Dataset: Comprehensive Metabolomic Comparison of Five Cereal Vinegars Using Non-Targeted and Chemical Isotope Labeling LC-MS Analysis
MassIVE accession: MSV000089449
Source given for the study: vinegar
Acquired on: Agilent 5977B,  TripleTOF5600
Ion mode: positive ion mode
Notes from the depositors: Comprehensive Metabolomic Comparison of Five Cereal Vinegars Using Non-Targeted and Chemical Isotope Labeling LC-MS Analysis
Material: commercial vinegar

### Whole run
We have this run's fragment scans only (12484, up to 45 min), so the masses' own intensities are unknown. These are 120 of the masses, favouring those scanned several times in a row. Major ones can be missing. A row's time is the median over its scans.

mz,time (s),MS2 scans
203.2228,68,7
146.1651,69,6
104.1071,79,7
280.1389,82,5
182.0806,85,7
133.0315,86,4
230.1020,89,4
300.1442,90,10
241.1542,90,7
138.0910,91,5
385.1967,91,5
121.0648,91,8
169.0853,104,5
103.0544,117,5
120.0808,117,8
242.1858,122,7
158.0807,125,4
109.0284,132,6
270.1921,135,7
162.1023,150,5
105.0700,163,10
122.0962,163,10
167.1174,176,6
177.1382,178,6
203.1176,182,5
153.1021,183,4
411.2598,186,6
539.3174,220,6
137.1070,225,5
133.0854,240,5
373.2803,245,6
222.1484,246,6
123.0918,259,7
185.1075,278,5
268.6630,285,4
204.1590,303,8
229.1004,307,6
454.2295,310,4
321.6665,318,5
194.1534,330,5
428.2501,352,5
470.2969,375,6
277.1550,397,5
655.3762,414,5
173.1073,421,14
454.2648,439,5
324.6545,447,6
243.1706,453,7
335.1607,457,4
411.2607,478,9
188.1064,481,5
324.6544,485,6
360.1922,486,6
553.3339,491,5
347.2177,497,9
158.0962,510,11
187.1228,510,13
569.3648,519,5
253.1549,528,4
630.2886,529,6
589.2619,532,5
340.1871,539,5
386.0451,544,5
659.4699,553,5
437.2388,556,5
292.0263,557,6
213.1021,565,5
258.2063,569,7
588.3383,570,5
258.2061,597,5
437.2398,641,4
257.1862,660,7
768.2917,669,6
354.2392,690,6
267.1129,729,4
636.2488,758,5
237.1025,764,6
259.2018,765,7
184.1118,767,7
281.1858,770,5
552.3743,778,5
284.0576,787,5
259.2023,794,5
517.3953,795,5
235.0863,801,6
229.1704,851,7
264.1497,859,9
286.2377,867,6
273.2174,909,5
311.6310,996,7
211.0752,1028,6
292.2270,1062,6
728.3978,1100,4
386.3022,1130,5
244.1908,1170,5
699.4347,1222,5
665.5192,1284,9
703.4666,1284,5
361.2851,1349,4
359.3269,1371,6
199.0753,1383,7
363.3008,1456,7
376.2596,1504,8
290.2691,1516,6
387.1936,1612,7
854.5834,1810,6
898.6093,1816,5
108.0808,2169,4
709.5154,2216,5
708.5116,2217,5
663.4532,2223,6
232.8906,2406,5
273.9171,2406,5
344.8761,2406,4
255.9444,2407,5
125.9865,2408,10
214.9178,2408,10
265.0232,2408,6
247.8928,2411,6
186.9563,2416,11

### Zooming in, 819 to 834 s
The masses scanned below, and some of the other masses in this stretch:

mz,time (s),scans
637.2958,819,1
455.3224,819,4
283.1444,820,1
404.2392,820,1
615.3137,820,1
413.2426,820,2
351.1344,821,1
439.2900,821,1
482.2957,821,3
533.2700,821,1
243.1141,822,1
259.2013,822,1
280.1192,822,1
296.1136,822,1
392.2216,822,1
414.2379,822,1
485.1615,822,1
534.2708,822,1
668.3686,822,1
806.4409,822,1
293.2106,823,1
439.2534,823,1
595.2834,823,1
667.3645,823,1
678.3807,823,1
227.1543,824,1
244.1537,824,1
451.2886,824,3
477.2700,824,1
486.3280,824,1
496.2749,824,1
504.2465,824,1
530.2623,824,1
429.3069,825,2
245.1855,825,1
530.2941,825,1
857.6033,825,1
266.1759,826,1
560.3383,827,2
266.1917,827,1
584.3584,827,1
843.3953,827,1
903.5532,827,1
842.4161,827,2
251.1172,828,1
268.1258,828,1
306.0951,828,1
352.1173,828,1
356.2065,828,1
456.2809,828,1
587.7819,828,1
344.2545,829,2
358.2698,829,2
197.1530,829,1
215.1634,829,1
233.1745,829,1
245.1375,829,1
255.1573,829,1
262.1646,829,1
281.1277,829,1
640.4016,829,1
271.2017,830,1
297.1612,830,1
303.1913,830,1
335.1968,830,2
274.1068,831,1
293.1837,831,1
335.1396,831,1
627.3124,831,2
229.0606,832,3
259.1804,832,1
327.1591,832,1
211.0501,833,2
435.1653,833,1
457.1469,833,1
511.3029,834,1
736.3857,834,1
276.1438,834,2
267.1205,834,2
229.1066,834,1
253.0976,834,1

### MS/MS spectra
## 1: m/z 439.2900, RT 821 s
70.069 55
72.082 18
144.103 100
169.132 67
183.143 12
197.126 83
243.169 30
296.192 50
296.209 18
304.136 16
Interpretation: Low-mass fragments fit 144.103 C7H14NO2+, 72.082 C4H10N+. No confident formula. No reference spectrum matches.

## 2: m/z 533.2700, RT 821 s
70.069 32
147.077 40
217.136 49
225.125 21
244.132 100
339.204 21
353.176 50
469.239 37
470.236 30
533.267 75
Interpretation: No confident formula. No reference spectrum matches.

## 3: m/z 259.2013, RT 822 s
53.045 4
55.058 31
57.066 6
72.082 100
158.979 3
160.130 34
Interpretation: Likely formula C13H26N2O3 ([M+H]+, ion C13H27N2O3+). (p = 0.94). Likely class: Carboxylic acids and derivatives.
Peaks: 72.082 C4H10N+

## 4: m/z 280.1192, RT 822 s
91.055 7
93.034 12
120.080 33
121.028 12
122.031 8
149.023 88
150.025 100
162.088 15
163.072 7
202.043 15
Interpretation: Low-mass fragments fit 93.034 C6H5O+, 91.055 C7H7+. No confident formula. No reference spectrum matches.

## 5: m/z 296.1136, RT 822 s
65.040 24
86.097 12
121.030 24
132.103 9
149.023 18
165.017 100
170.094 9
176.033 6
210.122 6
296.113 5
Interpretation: Likely formula C14H17NO6 ([M+H]+, ion C14H18NO6+). (p = 0.95).
Peaks: 296.113 precursor; 176.033 C9H6NO3+; 165.017 C8H5O4+; 149.023 C8H5O3+; 132.103 C6H14NO2+; 86.097 C5H12N+

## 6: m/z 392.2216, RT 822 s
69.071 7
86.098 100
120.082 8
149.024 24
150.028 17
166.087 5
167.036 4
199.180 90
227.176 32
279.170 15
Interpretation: Best ion formula, uncertain: C17H34N3O5S+. The call may need more than this one scan. (p = 0.53).
Peaks: 279.170 C15H23N2O3+; 227.176 C12H23N2O2+; 199.180 C11H23N2O+; 166.087 C9H12NO2+; 149.024 C8H5O3+; 120.082 C8H10N+

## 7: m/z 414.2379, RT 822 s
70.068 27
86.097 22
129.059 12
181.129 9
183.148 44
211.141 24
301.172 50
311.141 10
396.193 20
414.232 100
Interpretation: Low-mass fragments fit 86.097 C5H12N+. No confident formula. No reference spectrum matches.

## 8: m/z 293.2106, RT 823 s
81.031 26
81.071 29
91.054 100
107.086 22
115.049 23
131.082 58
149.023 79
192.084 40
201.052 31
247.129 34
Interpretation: Best ion formula, uncertain: C18H29O3+. The call may need more than this one scan.

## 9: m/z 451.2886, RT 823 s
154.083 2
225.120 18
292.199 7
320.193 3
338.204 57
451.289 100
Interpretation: Likely formula C21H40N4O5 ([M+Na]+, ion C21H40N4NaO5+). (p = 0.99).
Peaks: 451.289 precursor; 338.204 C15H29N3NaO4+; 320.193 C15H27N3NaO3+; 292.199 C14H27N3NaO2+

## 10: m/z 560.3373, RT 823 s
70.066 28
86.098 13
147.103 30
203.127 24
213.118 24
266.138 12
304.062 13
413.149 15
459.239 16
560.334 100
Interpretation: Low-mass fragments fit 86.098 C5H12N+, 70.066 C4H8N+. No confident formula. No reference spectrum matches.

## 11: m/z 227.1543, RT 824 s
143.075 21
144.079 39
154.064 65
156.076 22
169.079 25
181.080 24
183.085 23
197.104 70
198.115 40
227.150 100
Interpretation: No confident formula. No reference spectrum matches.

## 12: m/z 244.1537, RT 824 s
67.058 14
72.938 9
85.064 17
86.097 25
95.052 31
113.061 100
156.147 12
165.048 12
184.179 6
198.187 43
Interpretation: Composition C12H22NO4+; not identified further. (p = 0.98).
Peaks: 113.061 C6H9O2+; 86.097 C5H12N+; 85.064 C5H9O+

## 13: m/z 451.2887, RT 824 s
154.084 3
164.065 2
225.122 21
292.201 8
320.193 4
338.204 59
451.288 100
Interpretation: Likely formula C21H40N4O5 ([M+Na]+, ion C21H40N4NaO5+). (p = 0.98).
Peaks: 451.288 precursor; 338.204 C15H29N3NaO4+; 320.193 C15H27N3NaO3+; 154.084 C6H13NNaO2+

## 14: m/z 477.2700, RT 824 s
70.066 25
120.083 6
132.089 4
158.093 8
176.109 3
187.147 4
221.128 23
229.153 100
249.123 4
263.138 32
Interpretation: Likely formula C24H36N4O6 ([M+H]+, ion C24H37N4O6+). (p = 0.97).
Peaks: 263.138 C14H19N2O3+; 249.123 C13H17N2O3+; 229.153 C11H21N2O3+; 221.128 C12H17N2O2+; 187.147 C14H19+; 158.093 C6H12N3O2+; 70.066 C4H8N+

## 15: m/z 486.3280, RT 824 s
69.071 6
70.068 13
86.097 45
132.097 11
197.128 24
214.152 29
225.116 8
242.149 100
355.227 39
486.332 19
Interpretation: Likely formula C23H43N5O6 ([M+H]+, ion C23H44N5O6+). (p = 0.95).
Peaks: 486.332 precursor; 355.227 C21H29N3O2+•; 242.149 C11H20N3O3+; 197.128 C10H17N2O2+; 86.097 C5H12N+

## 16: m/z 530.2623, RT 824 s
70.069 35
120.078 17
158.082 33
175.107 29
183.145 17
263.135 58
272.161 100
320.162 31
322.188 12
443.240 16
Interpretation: Low-mass fragments fit 158.082 C7H12NO3+. No confident formula. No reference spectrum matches.

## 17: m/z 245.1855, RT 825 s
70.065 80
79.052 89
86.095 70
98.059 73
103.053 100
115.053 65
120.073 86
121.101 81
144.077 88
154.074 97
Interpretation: Best ion formula, uncertain: C12H25N2O3+. The call may need more than this one scan.

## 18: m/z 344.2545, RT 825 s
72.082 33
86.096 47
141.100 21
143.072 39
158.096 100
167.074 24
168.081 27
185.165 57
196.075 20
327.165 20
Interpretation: Best ion formula, uncertain: C17H34N3O4+. The call may need more than this one scan. (p = 0.63).
Peaks: 185.165 C10H21N2O+; 168.081 C12H10N+; 167.074 C12H9N+•; 158.096 C11H12N+; 143.072 C10H9N+•; 86.096 C5H12N+

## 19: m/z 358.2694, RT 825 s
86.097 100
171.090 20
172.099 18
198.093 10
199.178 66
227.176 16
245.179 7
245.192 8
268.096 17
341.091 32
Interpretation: Best ion formula, uncertain: C18H36N3O4+. (p = 0.54).
Possible structures for C18H35N3O4 [M+H]+ (probability): Leu-leu-leu, CC(C)CC(N)C(=O)NC(CC(C)C)C(=O)NC(CC(C)C)C(=O)O 0.18; Ile-Ile-Ile, CCC(C)C(N)C(=O)NC(C(=O)NC(C(=O)O)C(C)CC)C(C)CC 0.07; Leu-Ile-Ile, CCC(C)C(NC(=O)C(NC(=O)C(N)CC(C)C)C(C)CC)C(=O)O 0.05; Leucyl-leucyl-norleucine, CCCCC(NC(=O)C(CC(C)C)NC(=O)C(N)CC(C)C)C(=O)O 0.04; Ile-Leu-Leu, CCC(C)C(N)C(=O)NC(CC(C)C)C(=O)NC(CC(C)C)C(=O)O 0.04; not listed 0.62
Peaks: 245.192 C17H25O+; 227.176 C12H23N2O2+; 172.099 C11H12N2+•; 86.097 C5H12N+

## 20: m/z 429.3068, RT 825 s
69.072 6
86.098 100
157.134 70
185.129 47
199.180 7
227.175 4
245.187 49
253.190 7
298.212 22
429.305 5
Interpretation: Appears at about the same time as scan 9, and together they fit one molecule, C21H40N4O5, as [M+Na]+ there and [M+H]+ here. The ion is then C21H41N4O5+.
Peaks: 429.305 precursor; 298.212 C15H28N3O3+; 253.190 C14H25N2O2+; 245.187 C12H25N2O3+; 199.180 C11H23N2O+; 185.129 C9H17N2O2+; 157.134 C8H17N2O+

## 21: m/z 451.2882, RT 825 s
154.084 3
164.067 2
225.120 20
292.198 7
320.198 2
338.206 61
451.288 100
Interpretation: Likely formula C21H40N4O5 ([M+Na]+, ion C21H40N4NaO5+). (p = 0.99).
Peaks: 451.288 precursor; 292.198 C14H27N3NaO2+; 154.084 C6H13NNaO2+

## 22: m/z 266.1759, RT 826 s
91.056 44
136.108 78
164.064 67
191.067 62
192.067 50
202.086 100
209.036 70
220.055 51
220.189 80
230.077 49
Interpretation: Best ion formula, uncertain: C15H24NO3+. The call may need more than this one scan. Some main peaks are unassigned, so the spectrum may be mixed.

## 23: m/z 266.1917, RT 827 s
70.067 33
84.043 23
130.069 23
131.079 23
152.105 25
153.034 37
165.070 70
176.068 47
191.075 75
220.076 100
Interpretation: No confident formula. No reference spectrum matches.

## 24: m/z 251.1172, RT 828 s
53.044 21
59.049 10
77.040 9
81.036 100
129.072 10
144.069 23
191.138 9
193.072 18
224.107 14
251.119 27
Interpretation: Neutral losses: HCN to 224.107. Low-mass fragments fit 77.040 C6H5+, 59.049 C3H7O+. No confident formula. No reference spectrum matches.

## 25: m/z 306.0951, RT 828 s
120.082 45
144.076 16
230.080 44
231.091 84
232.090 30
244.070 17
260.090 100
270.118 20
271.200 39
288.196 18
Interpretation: Neutral losses: HCl to 270.118, CH2O2 to 260.090. Low-mass fragments fit 144.076 C5H10N3O2+. No confident formula. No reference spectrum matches.

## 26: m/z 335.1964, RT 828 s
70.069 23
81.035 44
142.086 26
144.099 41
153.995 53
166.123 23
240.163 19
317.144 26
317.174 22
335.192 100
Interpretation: No confident formula. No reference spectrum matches.

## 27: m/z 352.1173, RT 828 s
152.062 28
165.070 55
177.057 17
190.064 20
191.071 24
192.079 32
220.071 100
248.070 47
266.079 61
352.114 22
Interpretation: Neutral losses: C6H10O5 to 190.064. Formula candidates: C12H22N3O7S+, score 0.09. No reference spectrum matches.

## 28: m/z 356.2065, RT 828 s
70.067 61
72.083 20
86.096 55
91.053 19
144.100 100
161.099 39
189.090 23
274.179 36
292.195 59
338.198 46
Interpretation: Best ion formula, uncertain: C18H30NO6+.

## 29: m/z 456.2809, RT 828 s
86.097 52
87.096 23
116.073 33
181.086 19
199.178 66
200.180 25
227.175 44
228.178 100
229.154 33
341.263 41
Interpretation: Best ion formula, uncertain: C21H38N5O6+. The call may need more than this one scan.

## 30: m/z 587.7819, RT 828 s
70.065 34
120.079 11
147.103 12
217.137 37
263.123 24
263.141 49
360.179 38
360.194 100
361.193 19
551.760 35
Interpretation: Neutral losses: 2 H2O to 551.760. Low-mass fragments fit 70.065 C4H8N+. No confident formula. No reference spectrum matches.

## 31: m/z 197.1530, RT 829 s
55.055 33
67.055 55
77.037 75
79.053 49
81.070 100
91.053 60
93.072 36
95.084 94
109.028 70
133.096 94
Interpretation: Best ion formula, uncertain: C12H21O2+. The call may need more than this one scan.

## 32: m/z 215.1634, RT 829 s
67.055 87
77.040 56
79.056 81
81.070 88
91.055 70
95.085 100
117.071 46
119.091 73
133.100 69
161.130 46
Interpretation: Best ion formula, uncertain: C12H23O3+. The call may need more than this one scan. (p = 0.73).
Peaks: 133.100 C10H13+; 117.071 C9H9+; 95.085 C7H11+; 91.055 C7H7+; 81.070 C6H9+; 67.055 C5H7+

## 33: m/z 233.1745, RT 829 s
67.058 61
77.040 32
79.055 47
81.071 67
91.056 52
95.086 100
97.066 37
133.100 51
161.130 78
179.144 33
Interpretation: Best ion formula, uncertain: C12H25O4+. The call may need more than this one scan.

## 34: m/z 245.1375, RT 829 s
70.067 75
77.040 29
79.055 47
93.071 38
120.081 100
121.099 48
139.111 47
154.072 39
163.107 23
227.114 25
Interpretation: Low-mass fragments fit 120.081 C8H10N+, 93.071 C7H9+, 79.055 C6H7+. No confident formula. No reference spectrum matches.

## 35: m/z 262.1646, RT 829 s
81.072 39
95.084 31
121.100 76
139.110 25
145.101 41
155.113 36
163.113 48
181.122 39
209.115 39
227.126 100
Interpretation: Composition C12H24NO5+; not identified further. Some main peaks are unassigned, so the spectrum may be mixed.

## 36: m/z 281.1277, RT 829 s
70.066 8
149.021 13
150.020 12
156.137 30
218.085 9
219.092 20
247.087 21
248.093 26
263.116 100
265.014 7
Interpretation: Likely formula C17H16N2O2 ([M+H]+, ion C17H17N2O2+). (p = 0.94).
Peaks: 263.116 C17H15N2O+ loss of H2O; 248.093 C16H12N2O+•; 247.087 C16H11N2O+; 219.092 C15H11N2+ loss of C2H6O2; 70.066 C4H8N+

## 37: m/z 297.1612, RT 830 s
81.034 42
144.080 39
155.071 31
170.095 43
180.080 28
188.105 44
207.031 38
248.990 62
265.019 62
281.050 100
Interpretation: Low-mass fragments fit 144.080 C10H10N+. No confident formula. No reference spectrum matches.

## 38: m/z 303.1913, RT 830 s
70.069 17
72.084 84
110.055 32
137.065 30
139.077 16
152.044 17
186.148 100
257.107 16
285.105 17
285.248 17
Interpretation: Composition C14H27N2O5+; not identified further. This ion alone may not settle the call. Some main peaks are unassigned, so the spectrum may be mixed.

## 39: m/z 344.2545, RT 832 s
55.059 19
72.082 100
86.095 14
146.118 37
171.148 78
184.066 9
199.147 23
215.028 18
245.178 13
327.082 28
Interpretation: Best ion formula, uncertain: C17H34N3O4+. The call may need more than this one scan. (p = 0.59).
Peaks: 245.178 C16H23NO+•; 199.147 C15H19+; 171.148 C9H19N2O+; 146.118 C7H16NO2+; 72.082 C4H10N+

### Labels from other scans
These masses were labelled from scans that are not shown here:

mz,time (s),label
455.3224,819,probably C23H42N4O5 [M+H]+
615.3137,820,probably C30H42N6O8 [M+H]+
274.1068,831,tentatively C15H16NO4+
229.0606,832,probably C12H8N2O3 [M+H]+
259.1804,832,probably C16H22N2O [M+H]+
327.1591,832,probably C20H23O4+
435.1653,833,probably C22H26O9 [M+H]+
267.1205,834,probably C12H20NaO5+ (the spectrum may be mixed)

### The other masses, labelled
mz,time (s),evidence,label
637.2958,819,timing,probably [M+Na]+ of the molecule that gives 615.3137 (C30H42N6O8)
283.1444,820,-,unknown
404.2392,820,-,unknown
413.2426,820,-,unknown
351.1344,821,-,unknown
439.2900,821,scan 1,unknown
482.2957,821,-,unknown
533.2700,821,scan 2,unknown
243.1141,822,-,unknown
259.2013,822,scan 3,probably C13H26N2O3 [M+H]+
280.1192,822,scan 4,unknown
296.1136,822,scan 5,probably C14H17NO6 [M+H]+
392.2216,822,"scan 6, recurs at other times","tentatively C17H34N3O5S+ (perhaps background, or a peak's tail)"
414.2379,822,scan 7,unknown
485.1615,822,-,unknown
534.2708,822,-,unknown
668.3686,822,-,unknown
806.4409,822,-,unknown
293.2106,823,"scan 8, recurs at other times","tentatively C18H29O3+ (perhaps background, or a peak's tail)"
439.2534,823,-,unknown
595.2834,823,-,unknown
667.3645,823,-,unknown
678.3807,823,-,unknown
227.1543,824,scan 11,unknown
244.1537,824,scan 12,C12H22NO4+
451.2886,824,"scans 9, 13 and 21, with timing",probably [M+Na]+ of the molecule that gives 429.3069 (C21H40N4O5)
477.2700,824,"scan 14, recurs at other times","probably C24H36N4O6 [M+H]+ (perhaps background, or a peak's tail)"
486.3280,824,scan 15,probably C23H43N5O6 [M+H]+
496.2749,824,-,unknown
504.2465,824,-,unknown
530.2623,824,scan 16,unknown
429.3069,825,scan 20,probably C21H40N4O5 [M+H]+
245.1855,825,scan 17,tentatively C12H25N2O3+
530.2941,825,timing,probably [M+2Na-H]+ of the molecule that gives 486.3280 (C23H43N5O6)
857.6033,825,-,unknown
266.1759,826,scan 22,tentatively C15H24NO3+ (the spectrum may be mixed)
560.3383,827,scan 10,unknown
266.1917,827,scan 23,unknown
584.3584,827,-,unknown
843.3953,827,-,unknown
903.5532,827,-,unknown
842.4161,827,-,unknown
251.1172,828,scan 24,unknown
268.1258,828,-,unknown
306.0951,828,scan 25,unknown
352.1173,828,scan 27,unknown
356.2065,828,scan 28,tentatively C18H30NO6+
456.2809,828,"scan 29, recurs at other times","tentatively C21H38N5O6+ (perhaps background, or a peak's tail)"
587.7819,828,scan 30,unknown
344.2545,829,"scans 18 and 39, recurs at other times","tentatively C17H34N3O4+ (perhaps background, or a peak's tail)"
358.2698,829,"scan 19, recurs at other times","tentatively C18H36N3O4+ (perhaps background, or a peak's tail)"
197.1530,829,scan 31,tentatively C12H21O2+
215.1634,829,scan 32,tentatively C12H23O3+
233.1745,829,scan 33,tentatively C12H25O4+
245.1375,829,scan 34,unknown
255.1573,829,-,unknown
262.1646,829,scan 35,probably C12H24NO5+ (the spectrum may be mixed)
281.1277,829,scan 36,probably C17H16N2O2 [M+H]+
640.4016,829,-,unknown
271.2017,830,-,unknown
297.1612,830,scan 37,unknown
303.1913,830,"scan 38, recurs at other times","probably C14H27N2O5+ (the spectrum may be mixed) (perhaps background, or a peak's tail)"
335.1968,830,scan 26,unknown
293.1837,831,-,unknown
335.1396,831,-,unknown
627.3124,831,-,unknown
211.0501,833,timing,probably [M+H-H2O]+ of the molecule that gives 229.0606 (C12H8N2O3)
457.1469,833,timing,probably [M+Na]+ of the molecule that gives 435.1653 (C22H26O9)
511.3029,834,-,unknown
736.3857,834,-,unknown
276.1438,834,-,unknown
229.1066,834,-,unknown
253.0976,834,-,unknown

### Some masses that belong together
- At 820 s, 2 masses probably come from one molecule, C30H42N6O8: 615.3137 [M+H]+ and 637.2958 [M+Na]+.
- At 824 s, 2 masses probably come from one molecule, C23H43N5O6: 486.3280 [M+H]+ and 530.2941 [M+2Na-H]+.
- At 825 s, 2 masses probably come from one molecule, C21H40N4O5: 429.3069 [M+H]+ and 451.2886 [M+Na]+.
- At 832 s, 2 masses probably come from one molecule, C12H8N2O3: 229.0606 [M+H]+ and 211.0501 [M+H-H2O]+.
- At 833 s, 2 masses probably come from one molecule, C22H26O9: 435.1653 [M+H]+ and 457.1469 [M+Na]+.